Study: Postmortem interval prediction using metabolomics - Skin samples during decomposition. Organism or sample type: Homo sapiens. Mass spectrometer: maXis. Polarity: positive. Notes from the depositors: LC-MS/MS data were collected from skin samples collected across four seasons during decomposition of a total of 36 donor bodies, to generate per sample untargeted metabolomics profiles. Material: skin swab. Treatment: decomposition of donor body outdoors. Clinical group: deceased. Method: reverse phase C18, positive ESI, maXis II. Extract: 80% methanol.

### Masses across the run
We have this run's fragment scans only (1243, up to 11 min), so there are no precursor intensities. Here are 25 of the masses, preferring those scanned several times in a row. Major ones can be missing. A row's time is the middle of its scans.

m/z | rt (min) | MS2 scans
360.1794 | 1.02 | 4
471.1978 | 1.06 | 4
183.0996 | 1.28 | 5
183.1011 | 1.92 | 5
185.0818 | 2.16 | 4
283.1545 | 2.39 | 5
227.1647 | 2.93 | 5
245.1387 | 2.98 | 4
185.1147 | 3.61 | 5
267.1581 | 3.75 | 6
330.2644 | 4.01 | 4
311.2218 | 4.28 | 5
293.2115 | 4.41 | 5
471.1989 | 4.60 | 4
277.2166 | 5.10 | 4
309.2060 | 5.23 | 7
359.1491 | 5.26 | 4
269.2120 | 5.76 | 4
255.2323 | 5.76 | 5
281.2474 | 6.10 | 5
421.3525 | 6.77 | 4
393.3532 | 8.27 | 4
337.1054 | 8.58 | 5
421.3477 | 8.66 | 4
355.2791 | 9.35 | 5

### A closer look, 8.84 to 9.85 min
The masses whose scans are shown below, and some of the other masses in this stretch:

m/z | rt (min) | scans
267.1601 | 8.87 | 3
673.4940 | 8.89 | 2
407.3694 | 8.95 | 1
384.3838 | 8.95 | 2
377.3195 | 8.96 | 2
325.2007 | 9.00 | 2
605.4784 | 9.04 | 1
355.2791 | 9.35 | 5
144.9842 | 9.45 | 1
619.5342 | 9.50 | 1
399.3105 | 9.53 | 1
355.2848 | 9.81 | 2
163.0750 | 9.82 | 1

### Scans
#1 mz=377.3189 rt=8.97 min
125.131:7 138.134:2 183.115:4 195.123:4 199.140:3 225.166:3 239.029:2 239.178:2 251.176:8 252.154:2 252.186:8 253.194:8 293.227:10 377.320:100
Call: Ion formula probably C28H41+.

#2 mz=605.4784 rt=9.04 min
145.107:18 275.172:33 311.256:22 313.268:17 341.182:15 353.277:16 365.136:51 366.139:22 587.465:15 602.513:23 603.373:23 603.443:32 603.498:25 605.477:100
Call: Losses from the precursor: H2O to 587.465.

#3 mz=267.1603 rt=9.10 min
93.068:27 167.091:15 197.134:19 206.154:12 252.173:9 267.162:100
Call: Ion formula probably C15H23O4+. A better scan would help confirm this.

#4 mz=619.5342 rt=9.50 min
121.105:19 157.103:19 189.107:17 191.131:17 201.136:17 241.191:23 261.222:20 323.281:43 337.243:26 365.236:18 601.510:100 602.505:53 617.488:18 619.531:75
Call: Ion formula probably C39H71O5+. A better scan would help confirm this. Much of the strong signal is not assigned to this ion.

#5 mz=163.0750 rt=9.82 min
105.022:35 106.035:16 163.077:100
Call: Ion formula probably C10H11O2+. Possibly formed in the source.

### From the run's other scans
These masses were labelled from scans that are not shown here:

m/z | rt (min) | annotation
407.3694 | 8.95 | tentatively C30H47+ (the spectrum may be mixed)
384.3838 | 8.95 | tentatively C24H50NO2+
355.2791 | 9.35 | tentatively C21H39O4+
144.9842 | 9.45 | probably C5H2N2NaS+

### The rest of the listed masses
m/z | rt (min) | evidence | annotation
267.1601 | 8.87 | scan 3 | tentatively C15H23O4+
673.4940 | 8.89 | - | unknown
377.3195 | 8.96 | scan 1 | tentatively C28H41+
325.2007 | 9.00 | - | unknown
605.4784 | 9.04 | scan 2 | unknown
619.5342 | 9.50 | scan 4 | tentatively C39H71O5+ (the spectrum may be mixed)
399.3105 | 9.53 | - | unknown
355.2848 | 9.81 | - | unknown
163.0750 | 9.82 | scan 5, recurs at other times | tentatively C10H11O2+ (perhaps background, or a peak's tail)